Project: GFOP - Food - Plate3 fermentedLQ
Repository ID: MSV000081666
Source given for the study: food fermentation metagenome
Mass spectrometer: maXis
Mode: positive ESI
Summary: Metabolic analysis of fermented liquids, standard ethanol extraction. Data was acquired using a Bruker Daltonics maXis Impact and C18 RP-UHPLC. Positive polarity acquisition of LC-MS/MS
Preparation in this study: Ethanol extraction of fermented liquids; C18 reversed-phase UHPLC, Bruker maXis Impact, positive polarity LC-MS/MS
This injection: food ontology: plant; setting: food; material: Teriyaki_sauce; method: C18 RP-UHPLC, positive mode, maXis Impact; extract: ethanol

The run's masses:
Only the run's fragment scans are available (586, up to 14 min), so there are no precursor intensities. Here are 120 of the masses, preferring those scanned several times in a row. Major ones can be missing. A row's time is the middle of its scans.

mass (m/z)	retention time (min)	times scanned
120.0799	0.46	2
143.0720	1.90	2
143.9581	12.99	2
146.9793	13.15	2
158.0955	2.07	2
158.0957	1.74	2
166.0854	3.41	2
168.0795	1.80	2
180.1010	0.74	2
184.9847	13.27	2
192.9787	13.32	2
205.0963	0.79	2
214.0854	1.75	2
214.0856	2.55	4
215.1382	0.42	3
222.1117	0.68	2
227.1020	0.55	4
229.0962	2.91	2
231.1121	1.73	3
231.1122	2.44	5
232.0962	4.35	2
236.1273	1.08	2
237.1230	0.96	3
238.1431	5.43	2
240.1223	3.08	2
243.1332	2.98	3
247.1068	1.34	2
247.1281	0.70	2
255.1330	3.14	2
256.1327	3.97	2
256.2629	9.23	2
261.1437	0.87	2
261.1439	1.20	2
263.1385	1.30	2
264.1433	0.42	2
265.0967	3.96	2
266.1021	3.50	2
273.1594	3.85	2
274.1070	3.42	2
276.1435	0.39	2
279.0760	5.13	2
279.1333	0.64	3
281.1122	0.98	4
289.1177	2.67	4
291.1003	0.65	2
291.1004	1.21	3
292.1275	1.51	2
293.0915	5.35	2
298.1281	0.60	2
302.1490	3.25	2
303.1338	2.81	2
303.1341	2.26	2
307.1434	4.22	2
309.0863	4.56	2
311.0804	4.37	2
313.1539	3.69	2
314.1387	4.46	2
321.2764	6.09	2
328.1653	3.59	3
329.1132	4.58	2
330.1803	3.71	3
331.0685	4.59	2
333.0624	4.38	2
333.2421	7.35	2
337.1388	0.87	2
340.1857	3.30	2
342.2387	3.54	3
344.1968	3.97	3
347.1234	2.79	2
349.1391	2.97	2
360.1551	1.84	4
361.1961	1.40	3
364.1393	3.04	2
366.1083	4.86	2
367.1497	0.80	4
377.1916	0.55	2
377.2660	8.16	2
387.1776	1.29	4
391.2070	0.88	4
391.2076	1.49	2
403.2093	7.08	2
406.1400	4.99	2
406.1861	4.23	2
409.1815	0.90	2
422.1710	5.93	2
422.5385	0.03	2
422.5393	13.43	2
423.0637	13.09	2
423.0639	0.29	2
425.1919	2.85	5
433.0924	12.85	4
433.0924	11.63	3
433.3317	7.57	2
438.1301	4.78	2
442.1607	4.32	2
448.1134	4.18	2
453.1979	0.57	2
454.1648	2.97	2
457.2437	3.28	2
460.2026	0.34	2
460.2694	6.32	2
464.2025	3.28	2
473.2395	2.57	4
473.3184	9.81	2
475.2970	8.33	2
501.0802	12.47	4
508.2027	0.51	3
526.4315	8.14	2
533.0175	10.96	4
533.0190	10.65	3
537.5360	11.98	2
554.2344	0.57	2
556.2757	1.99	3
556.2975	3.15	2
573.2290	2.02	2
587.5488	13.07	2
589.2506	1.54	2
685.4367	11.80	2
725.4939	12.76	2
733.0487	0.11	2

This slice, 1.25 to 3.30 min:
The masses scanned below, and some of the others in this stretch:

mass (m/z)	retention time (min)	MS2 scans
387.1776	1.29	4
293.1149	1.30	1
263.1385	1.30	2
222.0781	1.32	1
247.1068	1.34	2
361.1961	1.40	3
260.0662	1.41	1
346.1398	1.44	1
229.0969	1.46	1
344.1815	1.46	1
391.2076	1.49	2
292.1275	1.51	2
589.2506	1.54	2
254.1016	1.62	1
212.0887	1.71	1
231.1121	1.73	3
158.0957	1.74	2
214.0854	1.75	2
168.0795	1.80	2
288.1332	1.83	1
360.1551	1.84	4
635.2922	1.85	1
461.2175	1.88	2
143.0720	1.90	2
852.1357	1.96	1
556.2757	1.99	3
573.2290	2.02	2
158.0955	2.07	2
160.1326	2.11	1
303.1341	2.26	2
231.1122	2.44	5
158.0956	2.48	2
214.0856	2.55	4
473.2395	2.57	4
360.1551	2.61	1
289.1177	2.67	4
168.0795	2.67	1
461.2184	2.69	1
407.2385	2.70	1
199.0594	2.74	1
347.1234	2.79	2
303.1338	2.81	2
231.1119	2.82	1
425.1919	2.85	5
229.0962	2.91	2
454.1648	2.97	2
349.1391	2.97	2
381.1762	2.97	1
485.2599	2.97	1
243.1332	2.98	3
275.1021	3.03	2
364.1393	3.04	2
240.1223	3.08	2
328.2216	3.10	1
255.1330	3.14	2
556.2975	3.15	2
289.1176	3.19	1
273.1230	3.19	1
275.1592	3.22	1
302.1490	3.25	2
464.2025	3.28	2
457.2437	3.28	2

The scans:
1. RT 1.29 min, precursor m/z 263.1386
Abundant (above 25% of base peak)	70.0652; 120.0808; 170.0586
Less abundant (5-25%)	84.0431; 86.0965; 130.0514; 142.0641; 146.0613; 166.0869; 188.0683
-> Tentatively Prolylyphenylalanine, O=C(O)C(Cc1ccccc1)NC(=O)C1CCCN1 or a related isomer (C14H18N2O3, [M+H]+). (p = 0.65). Likely class: Carboxylic acids and derivatives.
Assigned peaks: 70.0652 = C4H8N+; 84.0431 = C4H6NO+; 86.0965 = C5H12N+; 120.0808 = C8H10N+; 142.0641 = C10H8N+; 170.0586 = C11H8NO+

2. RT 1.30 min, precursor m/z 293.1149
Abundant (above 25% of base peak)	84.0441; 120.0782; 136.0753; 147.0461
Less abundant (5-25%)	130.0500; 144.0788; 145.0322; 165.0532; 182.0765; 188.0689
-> Fragments with one fitting formula: 136.0753 C8H10NO+, 84.0441 C4H6NO+. No confident formula. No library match.

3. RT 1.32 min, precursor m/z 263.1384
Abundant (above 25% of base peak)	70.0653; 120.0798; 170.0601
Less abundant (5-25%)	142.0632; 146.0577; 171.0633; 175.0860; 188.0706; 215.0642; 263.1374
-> Ion C14H19N2O3+, likely [M+H]+ of C14H18N2O3; structure open. (p = 0.84). Likely class: Carboxylic acids and derivatives.
Assigned peaks: 70.0653 = C4H8N+; 120.0798 = C8H10N+; 170.0601 = C11H8NO+; 175.0860 = C10H11N2O+ (C4H8O2 lost); 263.1374 = C14H19N2O3+ precursor

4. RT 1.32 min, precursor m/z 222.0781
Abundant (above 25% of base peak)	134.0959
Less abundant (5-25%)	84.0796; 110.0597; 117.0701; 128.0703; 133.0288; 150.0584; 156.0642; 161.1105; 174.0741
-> Precursor loses CH4S to 174.0741. Fragments with one fitting formula: 134.0959 C9H12N+, 128.0703 C6H10NO2+, 84.0796 C5H10N+. No confident formula. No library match.

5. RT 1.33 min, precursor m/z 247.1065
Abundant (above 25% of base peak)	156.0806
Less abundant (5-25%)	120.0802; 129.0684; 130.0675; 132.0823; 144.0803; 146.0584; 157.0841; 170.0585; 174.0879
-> Ion C13H15N2O3+, likely [M+H]+ of C13H14N2O3; structure open. (p = 0.97).
Chance of each structure for C13H14N2O3 [M+H]+: O=C(O)C1Cc2c([nH]c3ccccc23)C(CO)N1 38%; 3-(2-acetyl-1H-indol-3-yl)-2-aminopropanoic acid, CC(=O)c1[nH]c2ccccc2c1CC(N)C(=O)O 4%; 3-(3-acetylindol-3-yl)-2-aminopropanoic acid, CC(=O)C1(CC(N)C(=O)O)C=Nc2ccccc21 3%; not listed 55%
Assigned peaks: 120.0802 = C8H10N+; 129.0684 = C10H9+; 144.0803 = C10H10N+; 146.0584 = C9H8NO+; 156.0806 = C11H10N+ (C2H5NO3 lost); 170.0585 = C11H8NO+ (C2H7NO2 lost)

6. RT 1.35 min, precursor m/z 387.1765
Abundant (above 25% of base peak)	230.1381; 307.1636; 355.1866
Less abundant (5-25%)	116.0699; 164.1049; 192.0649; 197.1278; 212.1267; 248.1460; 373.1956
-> Fragments with one fitting formula: 116.0699 C5H10NO2+. No confident formula. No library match.

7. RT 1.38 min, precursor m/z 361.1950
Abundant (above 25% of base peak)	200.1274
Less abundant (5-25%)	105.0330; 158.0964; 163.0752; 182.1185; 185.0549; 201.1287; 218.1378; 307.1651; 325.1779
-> Ion C16H29N2O7+, likely [M+H]+ of C16H28N2O7; structure open. (p = 0.71).
Assigned peaks: 105.0330 = C7H5O+; 158.0964 = C11H12N+; 163.0752 = C10H11O2+; 185.0549 = C7H9N2O4+; 200.1274 = C10H18NO3+; 218.1378 = C10H20NO4+

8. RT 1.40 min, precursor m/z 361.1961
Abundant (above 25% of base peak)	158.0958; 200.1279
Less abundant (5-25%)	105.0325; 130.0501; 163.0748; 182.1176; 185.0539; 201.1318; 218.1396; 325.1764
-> Ion C16H29N2O7+, likely [M+H]+ of C16H28N2O7; structure open. (p = 0.71).
Assigned peaks: 105.0325 = C7H5O+; 130.0501 = C5H8NO3+; 158.0958 = C11H12N+; 163.0748 = C10H11O2+; 185.0539 = C7H9N2O4+; 200.1279 = C10H18NO3+; 218.1396 = C13H18N2O+•

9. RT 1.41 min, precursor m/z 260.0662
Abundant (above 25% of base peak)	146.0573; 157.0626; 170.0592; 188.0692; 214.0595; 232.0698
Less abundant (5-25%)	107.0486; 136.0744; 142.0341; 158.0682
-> Best ion formula, uncertain: C12H10N3O4+. (p = 0.76).
Assigned peaks: 107.0486 = C7H7O+; 157.0626 = C9H7N3+•; 170.0592 = C11H8NO+ (CH2N2O3 lost); 188.0692 = C11H10NO2+ (CN2O2 lost); 214.0595 = C11H8N3O2+ (CH2O2 lost); 232.0698 = C11H10N3O3+ (CO lost)

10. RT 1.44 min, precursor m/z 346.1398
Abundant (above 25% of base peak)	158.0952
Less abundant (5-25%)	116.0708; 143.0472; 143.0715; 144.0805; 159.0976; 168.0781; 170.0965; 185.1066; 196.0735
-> Ion C17H20N3O5+, likely [M+H]+ of C17H19N3O5; structure open. (p = 0.97). Likely class: Carboxylic acids and derivatives.
Chance of each structure for C17H19N3O5 [M+H]+: CC1NC(C(=O)NC(CC(=O)O)C(=O)O)Cc2c1[nH]c1ccccc21 (in silico) 22%; not listed 78%
Assigned peaks: 116.0708 = C5H10NO2+; 143.0715 = C10H9N+•; 144.0805 = C10H10N+; 158.0952 = C11H12N+; 168.0781 = C9H12O3+•; 170.0965 = C12H12N+; 185.1066 = C12H13N2+

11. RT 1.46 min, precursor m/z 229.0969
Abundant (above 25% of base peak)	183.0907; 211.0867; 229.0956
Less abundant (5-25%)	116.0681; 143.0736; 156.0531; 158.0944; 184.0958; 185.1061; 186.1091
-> Best ion formula, uncertain: C13H13N2O2+. Another ion of the same compound would help confirm this. (p = 0.76).
Assigned peaks: 183.0907 = C12H11N2+ (CH2O2 lost); 185.1061 = C12H13N2+ (CO2 lost); 229.0956 = C13H13N2O2+ precursor

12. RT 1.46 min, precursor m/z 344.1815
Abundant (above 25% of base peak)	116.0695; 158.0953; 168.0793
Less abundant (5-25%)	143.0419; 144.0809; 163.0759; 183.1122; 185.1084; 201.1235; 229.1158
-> Best ion formula, uncertain: C15H26N3O6+. This spectrum alone may not be enough to confirm it. (p = 0.54).
Assigned peaks: 116.0695 = C5H10NO2+; 144.0809 = C10H10N+; 158.0953 = C11H12N+; 168.0793 = C12H10N+; 183.1122 = C9H15N2O2+

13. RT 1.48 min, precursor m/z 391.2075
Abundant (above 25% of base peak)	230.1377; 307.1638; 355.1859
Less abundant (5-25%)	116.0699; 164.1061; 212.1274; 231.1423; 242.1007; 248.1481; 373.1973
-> Ion C17H31N2O8+, likely [M+H]+ of C17H30N2O8; structure open. (p = 0.94). Likely class: Carboxylic acids and derivatives.
Chance of each structure for C17H30N2O8 [M+H]+: CC(C)CC(NCC(=O)C(O)C(O)C(O)CO)C(=O)N1CCCC1C(=O)O (in silico) 17%; CCC(C)C(NCC(=O)C(O)C(O)C(O)CO)C(=O)N1CCCC1C(=O)O (in silico) 3%; not listed 80%
Assigned peaks: 116.0699 = C5H10NO2+; 164.1061 = C10H14NO+; 212.1274 = C11H18NO3+; 230.1377 = C11H20NO4+; 242.1007 = C11H16NO5+; 248.1481 = C11H22NO5+; 307.1638 = C16H23N2O4+; 355.1859 = C17H27N2O6+ (2 H2O lost)

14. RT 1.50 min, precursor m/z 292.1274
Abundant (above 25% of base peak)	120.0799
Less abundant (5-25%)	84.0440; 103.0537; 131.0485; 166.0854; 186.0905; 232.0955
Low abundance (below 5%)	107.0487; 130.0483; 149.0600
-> Fragments with one fitting formula: 120.0799 C8H10N+, 103.0537 C8H7+, 84.0440 C4H6NO+. Tentative formulas, best first: C14H18N3O4+ 0.17. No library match.

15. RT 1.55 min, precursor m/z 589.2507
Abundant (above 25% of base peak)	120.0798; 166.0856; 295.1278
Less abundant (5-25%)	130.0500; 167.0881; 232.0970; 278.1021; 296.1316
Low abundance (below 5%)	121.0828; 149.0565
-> Ion formula C28H37N4O10+; adduct and structure open. (p = 1.00).
Assigned peaks: 120.0798 = C8H10N+; 130.0500 = C5H8NO3+; 166.0856 = C9H12NO2+; 278.1021 = C14H16NO5+; 295.1278 = C14H19N2O5+

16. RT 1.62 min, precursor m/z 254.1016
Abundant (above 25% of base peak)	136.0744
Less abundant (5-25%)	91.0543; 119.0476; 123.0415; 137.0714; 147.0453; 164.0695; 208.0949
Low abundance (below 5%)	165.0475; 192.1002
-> Tentatively N-Lactoyl-tyrosine (N-Lac-Tyr), CC(O)C(=O)NC(Cc1ccc(O)cc1)C(=O)O (C12H15NO5, [M+H]+). (p = 0.66). Likely class: Carboxylic acids and derivatives.
Chance of each structure for C12H15NO5 [M+H]+: N-Lactoyl-tyrosine (N-Lac-Tyr), CC(O)C(=O)NC(Cc1ccc(O)cc1)C(=O)O 66%; not listed 34%
Assigned peaks: 91.0543 = C7H7+; 119.0476 = C8H7O+; 136.0744 = C8H10NO+; 164.0695 = C9H10NO2+ (C3H6O3 lost); 192.1002 = C11H14NO2+ (CH2O3 lost); 208.0949 = C11H14NO3+ (CH2O2 lost)

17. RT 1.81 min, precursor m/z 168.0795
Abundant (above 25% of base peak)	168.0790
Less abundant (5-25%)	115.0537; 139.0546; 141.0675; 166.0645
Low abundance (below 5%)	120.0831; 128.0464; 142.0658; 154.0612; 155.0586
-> Ion formula C12H10N+; adduct and structure open. Possibly formed in the source.

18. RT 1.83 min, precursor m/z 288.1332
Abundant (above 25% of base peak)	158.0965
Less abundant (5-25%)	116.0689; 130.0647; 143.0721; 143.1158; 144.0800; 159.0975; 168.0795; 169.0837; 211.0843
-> Fragments with one fitting formula: 144.0800 C10H10N+, 130.0647 C9H8N+. No confident formula. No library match.

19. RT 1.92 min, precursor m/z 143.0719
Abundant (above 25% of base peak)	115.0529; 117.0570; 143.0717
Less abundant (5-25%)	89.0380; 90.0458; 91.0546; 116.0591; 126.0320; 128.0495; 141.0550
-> Fragments with one fitting formula: 128.0495 C9H6N+, 115.0529 C9H7+, 89.0380 C7H5+. No confident formula. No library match.

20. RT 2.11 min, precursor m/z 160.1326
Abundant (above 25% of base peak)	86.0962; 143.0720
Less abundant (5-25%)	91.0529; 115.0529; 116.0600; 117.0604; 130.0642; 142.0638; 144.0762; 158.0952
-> Fragments with one fitting formula: 86.0962 C5H12N+. No confident formula. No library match.

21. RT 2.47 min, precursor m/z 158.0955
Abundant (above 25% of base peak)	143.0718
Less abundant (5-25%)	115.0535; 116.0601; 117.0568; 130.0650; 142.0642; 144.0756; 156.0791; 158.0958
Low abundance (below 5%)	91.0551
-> Best ion formula, uncertain: C11H12N+. This scan alone may not settle the call. (p = 0.83).
Assigned peaks: 115.0535 = C9H7+ (C2H5N lost); 130.0650 = C9H8N+ (C2H4 lost); 142.0642 = C10H8N+ (CH4 lost); 143.0718 = C10H9N+•; 158.0958 = C11H12N+ precursor

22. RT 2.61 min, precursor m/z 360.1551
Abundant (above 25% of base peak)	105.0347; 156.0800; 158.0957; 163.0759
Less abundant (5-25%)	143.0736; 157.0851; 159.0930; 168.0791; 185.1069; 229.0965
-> Ion C18H22N3O5+, likely [M+H]+ of C18H21N3O5; structure open. (p = 0.72).
Assigned peaks: 156.0800 = C11H10N+; 158.0957 = C11H12N+; 168.0791 = C12H10N+; 185.1069 = C12H13N2+; 229.0965 = C13H13N2O2+

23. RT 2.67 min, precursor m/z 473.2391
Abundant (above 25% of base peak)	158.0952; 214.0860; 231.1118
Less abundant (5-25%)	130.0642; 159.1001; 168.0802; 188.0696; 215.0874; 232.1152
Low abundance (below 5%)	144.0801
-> Fragments with one fitting formula: 158.0952 C11H12N+, 130.0642 C9H8N+. No confident formula. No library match.

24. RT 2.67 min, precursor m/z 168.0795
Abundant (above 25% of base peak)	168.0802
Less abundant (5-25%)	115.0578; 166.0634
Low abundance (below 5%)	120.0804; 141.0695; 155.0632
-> Ion formula C12H10N+; adduct and structure open. Possibly formed in the source.

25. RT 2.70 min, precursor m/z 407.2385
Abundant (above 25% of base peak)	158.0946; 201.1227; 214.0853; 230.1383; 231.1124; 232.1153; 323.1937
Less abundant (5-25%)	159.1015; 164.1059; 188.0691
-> Fragments with one fitting formula: 159.1015 C8H15O3+. No confident formula. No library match.

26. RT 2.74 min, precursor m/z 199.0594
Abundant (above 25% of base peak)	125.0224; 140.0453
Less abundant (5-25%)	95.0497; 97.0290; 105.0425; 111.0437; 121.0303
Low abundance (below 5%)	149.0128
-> Tentatively Syringic acid, COc1cc(C(=O)O)cc(OC)c1O (C9H10O5, [M+H]+). This spectrum alone may not be enough to confirm it. (p = 0.51).
Chance of each structure for C9H10O5 [M+H]+: Syringic acid, COc1cc(C(=O)O)cc(OC)c1O 51%; not listed 49%
Assigned peaks: 111.0437 = C6H7O2+ (C3H4O3 lost); 125.0224 = C6H5O3+ (C3H6O2 lost); 140.0453 = C7H8O3+•

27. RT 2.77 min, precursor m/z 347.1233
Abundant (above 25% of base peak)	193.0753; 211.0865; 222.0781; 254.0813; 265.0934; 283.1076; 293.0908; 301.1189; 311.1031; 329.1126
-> Ion C17H19N2O6+, likely [M+H]+ of C17H18N2O6; structure open. (p = 0.97).
Chance of each structure for C17H18N2O6 [M+H]+: O=C(O)c1cc2c([nH]c3ccccc32)c(C(O)CC(O)C(O)CO)n1 (in silico) 14%; not listed 86%
Assigned peaks: 193.0753 = C13H9N2+; 222.0781 = C14H10N2O+•; 265.0934 = C13H15NO5+•; 283.1076 = C16H15N2O3+ (CH2O2 + H2O lost); 293.0908 = C17H13N2O3+ (3 H2O lost); 329.1126 = C17H17N2O5+ (H2O lost)

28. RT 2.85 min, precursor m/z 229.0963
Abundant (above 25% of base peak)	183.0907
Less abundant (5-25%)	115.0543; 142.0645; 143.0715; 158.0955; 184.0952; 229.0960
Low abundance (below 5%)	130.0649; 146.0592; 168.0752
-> Likely CC1=NC(C(=O)O)Cc2c1[nH]c1ccccc21 (C13H12N2O2, [M+H]+). (p = 0.70).
Chance of each structure for C13H12N2O2 [M+H]+: CC1=NC(C(=O)O)Cc2c1[nH]c1ccccc21 70%; not listed 30%
Assigned peaks: 115.0543 = C9H7+; 142.0645 = C10H8N+ (C3H5NO2 lost); 158.0955 = C11H12N+ (C2HNO2 lost); 183.0907 = C12H11N2+ (CH2O2 lost); 229.0960 = C13H13N2O2+ precursor

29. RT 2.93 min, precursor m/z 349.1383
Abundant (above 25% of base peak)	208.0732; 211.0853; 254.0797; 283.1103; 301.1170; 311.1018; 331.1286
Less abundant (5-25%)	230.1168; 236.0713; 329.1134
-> Ion C17H21N2O6+, likely [M+H]+ of C17H20N2O6; structure open. (p = 0.70).
Assigned peaks: 211.0853 = C13H11N2O+; 230.1168 = C14H16NO2+; 254.0797 = C15H12NO3+; 301.1170 = C16H17N2O4+ (CH4O2 lost); 331.1286 = C17H19N2O5+ (H2O lost)

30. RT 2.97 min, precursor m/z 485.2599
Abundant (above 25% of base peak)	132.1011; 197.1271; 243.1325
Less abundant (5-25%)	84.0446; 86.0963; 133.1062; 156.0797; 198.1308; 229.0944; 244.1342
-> Best ion formula, uncertain: C22H37N4O8+. (p = 0.90).
Assigned peaks: 84.0446 = C4H6NO+; 86.0963 = C5H12N+; 132.1011 = C6H14NO2+; 156.0797 = C11H10N+; 197.1271 = C10H17N2O2+; 229.0944 = C10H15NO5+•; 243.1325 = C11H19N2O4+

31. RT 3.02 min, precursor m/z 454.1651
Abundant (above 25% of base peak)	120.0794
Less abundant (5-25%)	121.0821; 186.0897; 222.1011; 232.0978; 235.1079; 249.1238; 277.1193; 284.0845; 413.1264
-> Ion C20H28N3O7S+, likely [M+H]+ of C20H27N3O7S; structure open. (p = 0.80). Likely class: Carboxylic acids and derivatives.
Chance of each structure for C20H27N3O7S [M+H]+: C=CC[S+]([O-])CC(NC(=O)C(Cc1ccccc1)NC(=O)CCC(N)C(=O)O)C(=O)O (in silico) 16%; not listed 84%
Assigned peaks: 120.0794 = C8H10N+; 186.0897 = C12H12NO+; 222.1011 = C14H12N3+; 249.1238 = C16H15N3+•; 284.0845 = C17H16O2S+•

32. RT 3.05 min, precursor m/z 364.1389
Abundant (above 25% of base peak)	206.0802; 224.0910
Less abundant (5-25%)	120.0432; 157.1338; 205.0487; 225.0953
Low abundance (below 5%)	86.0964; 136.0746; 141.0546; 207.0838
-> Best ion formula, uncertain: C18H22NO7+. (p = 0.73).
Assigned peaks: 120.0432 = C7H6NO+; 141.0546 = C7H9O3+; 205.0487 = C11H9O4+; 206.0802 = C11H12NO3+; 224.0910 = C11H14NO4+

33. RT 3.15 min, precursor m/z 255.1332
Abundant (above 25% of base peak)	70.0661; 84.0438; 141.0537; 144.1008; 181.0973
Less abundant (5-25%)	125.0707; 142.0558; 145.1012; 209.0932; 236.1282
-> Tentatively CCOC(=O)C1CCCN1C(=O)C1CCC(=O)N1 or a related isomer (C12H18N2O4, [M+H]+). (p = 0.69). Likely class: Carboxylic acids and derivatives.
Assigned peaks: 84.0438 = C4H6NO+; 125.0707 = C6H9N2O+; 141.0537 = C7H9O3+; 144.1008 = C7H14NO2+

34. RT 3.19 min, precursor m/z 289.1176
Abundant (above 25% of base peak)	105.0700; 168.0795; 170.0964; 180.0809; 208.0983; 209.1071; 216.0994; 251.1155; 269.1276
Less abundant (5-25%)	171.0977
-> Ion C15H17N2O4+, likely [M+H]+ of C15H16N2O4; structure open. (p = 0.90).
Chance of each structure for C15H16N2O4 [M+H]+: O=C(O)CCC1NC(C(=O)O)Cc2c1[nH]c1ccccc21 41%; O=C(O)CCC1(C(=O)O)NCCc2c1[nH]c1ccccc21 11%; not listed 48%
Assigned peaks: 105.0700 = C8H9+; 168.0795 = C12H10N+; 170.0964 = C12H12N+; 208.0983 = C14H12N2+•; 209.1071 = C14H13N2+ (CH4O4 lost)

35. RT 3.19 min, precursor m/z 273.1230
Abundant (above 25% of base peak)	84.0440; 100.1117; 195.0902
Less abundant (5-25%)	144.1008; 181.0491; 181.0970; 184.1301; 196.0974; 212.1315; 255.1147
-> Best ion formula, uncertain: C15H17N2O3+. (p = 0.59).
Assigned peaks: 84.0440 = C4H6NO+; 181.0970 = C9H13N2O2+ (C6H4O lost); 195.0902 = C13H11N2+ (C2H6O3 lost)

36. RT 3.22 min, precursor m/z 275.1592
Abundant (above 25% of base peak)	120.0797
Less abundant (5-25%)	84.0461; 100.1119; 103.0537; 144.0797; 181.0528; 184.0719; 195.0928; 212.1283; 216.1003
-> Tentative formulas, best first: C12H23N2O5+ 0.52. Top candidate: [M+H]+ of C12H22N2O5. Under C12H23N2O5+: assigned product ions: 144.0797 C10H10N+, 120.0797 C8H10N+, 103.0537 C8H7+, 100.1119 C6H14N+. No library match.

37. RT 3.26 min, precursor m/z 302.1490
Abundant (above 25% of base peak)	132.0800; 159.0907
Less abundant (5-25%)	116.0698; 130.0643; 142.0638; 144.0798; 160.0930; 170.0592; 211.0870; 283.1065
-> [M+H]+ of C16H19N3O3; probably trp-pro, NC(Cc1c[nH]c2ccccc12)C(=O)N1CCCC1C(=O)O or a near isomer. (p = 0.82). Likely class: Carboxylic acids and derivatives.
Assigned peaks: 116.0698 = C5H10NO2+; 130.0643 = C9H8N+; 132.0800 = C9H10N+; 142.0638 = C10H8N+; 144.0798 = C10H10N+; 159.0907 = C10H11N2+; 170.0592 = C11H8NO+

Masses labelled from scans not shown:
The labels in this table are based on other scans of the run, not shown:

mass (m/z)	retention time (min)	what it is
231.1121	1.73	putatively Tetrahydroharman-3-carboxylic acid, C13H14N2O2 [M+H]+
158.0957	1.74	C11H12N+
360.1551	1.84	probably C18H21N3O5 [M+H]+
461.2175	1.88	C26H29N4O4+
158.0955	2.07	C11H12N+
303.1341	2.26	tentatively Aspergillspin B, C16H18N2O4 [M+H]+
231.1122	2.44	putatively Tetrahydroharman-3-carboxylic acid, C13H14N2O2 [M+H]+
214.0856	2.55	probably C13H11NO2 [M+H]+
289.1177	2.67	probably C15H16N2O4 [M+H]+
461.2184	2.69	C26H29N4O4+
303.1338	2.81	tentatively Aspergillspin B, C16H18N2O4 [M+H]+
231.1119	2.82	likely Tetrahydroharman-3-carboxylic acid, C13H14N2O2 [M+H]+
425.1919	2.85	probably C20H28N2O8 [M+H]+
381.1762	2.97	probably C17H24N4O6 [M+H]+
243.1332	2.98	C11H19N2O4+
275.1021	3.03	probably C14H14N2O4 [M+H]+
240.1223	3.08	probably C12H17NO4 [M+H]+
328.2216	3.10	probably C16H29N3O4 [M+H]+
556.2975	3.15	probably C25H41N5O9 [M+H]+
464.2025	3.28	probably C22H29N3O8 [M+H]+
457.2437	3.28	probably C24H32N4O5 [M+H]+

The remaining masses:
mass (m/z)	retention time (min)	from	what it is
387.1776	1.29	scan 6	unknown
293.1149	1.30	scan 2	unknown
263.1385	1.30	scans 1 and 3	tentatively Prolylyphenylalanine or an isomer, C14H18N2O3 [M+H]+
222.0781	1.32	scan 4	unknown
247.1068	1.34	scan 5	probably C13H14N2O3 [M+H]+
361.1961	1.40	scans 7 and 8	probably C16H28N2O7 [M+H]+
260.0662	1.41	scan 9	tentatively C12H10N3O4+
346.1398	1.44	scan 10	probably C17H19N3O5 [M+H]+
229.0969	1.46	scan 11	tentatively C13H13N2O2+
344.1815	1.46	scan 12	tentatively C15H26N3O6+
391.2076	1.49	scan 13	probably C17H30N2O8 [M+H]+
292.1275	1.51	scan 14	unknown
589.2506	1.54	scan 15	C28H37N4O10+
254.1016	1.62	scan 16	tentatively N-Lactoyl-tyrosine (N-Lac-Tyr), C12H15NO5 [M+H]+
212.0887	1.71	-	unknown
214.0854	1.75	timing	probably [M+H-NH3]+ of the molecule that gives 231.1121 (putatively Tetrahydroharman-3-carboxylic acid)
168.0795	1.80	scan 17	probably C12H10N+
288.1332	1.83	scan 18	unknown
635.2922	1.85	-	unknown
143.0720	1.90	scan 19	unknown
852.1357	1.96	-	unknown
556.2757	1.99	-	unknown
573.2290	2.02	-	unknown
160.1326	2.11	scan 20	unknown
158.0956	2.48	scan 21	tentatively C11H12N+
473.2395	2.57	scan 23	unknown
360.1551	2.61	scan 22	probably C18H21N3O5 [M+H]+
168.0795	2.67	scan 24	probably C12H10N+
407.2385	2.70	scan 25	unknown
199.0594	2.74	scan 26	tentatively Syringic acid, C9H10O5 [M+H]+
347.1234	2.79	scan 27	probably C17H18N2O6 [M+H]+
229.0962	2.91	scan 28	likely CC1=NC(C(=O)O)Cc2c1[nH]c1ccccc21, C13H12N2O2 [M+H]+
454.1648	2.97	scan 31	probably C20H27N3O7S [M+H]+
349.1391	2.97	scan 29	probably C17H20N2O6 [M+H]+
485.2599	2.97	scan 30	tentatively C22H37N4O8+
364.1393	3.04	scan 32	tentatively C18H22NO7+
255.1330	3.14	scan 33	tentatively CCOC(=O)C1CCCN1C(=O)C1CCC(=O)N1 or an isomer, C12H18N2O4 [M+H]+
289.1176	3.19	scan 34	probably C15H16N2O4 [M+H]+
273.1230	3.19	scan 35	tentatively C15H17N2O3+
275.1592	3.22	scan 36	unknown
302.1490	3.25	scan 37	likely trp-pro or an isomer, C16H19N3O3 [M+H]+

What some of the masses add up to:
- At 1.73 min, 2 masses probably come from one molecule, putatively Tetrahydroharman-3-carboxylic acid (C13H14N2O2): 231.1121 [M+H]+ and 214.0854 [M+H-NH3]+.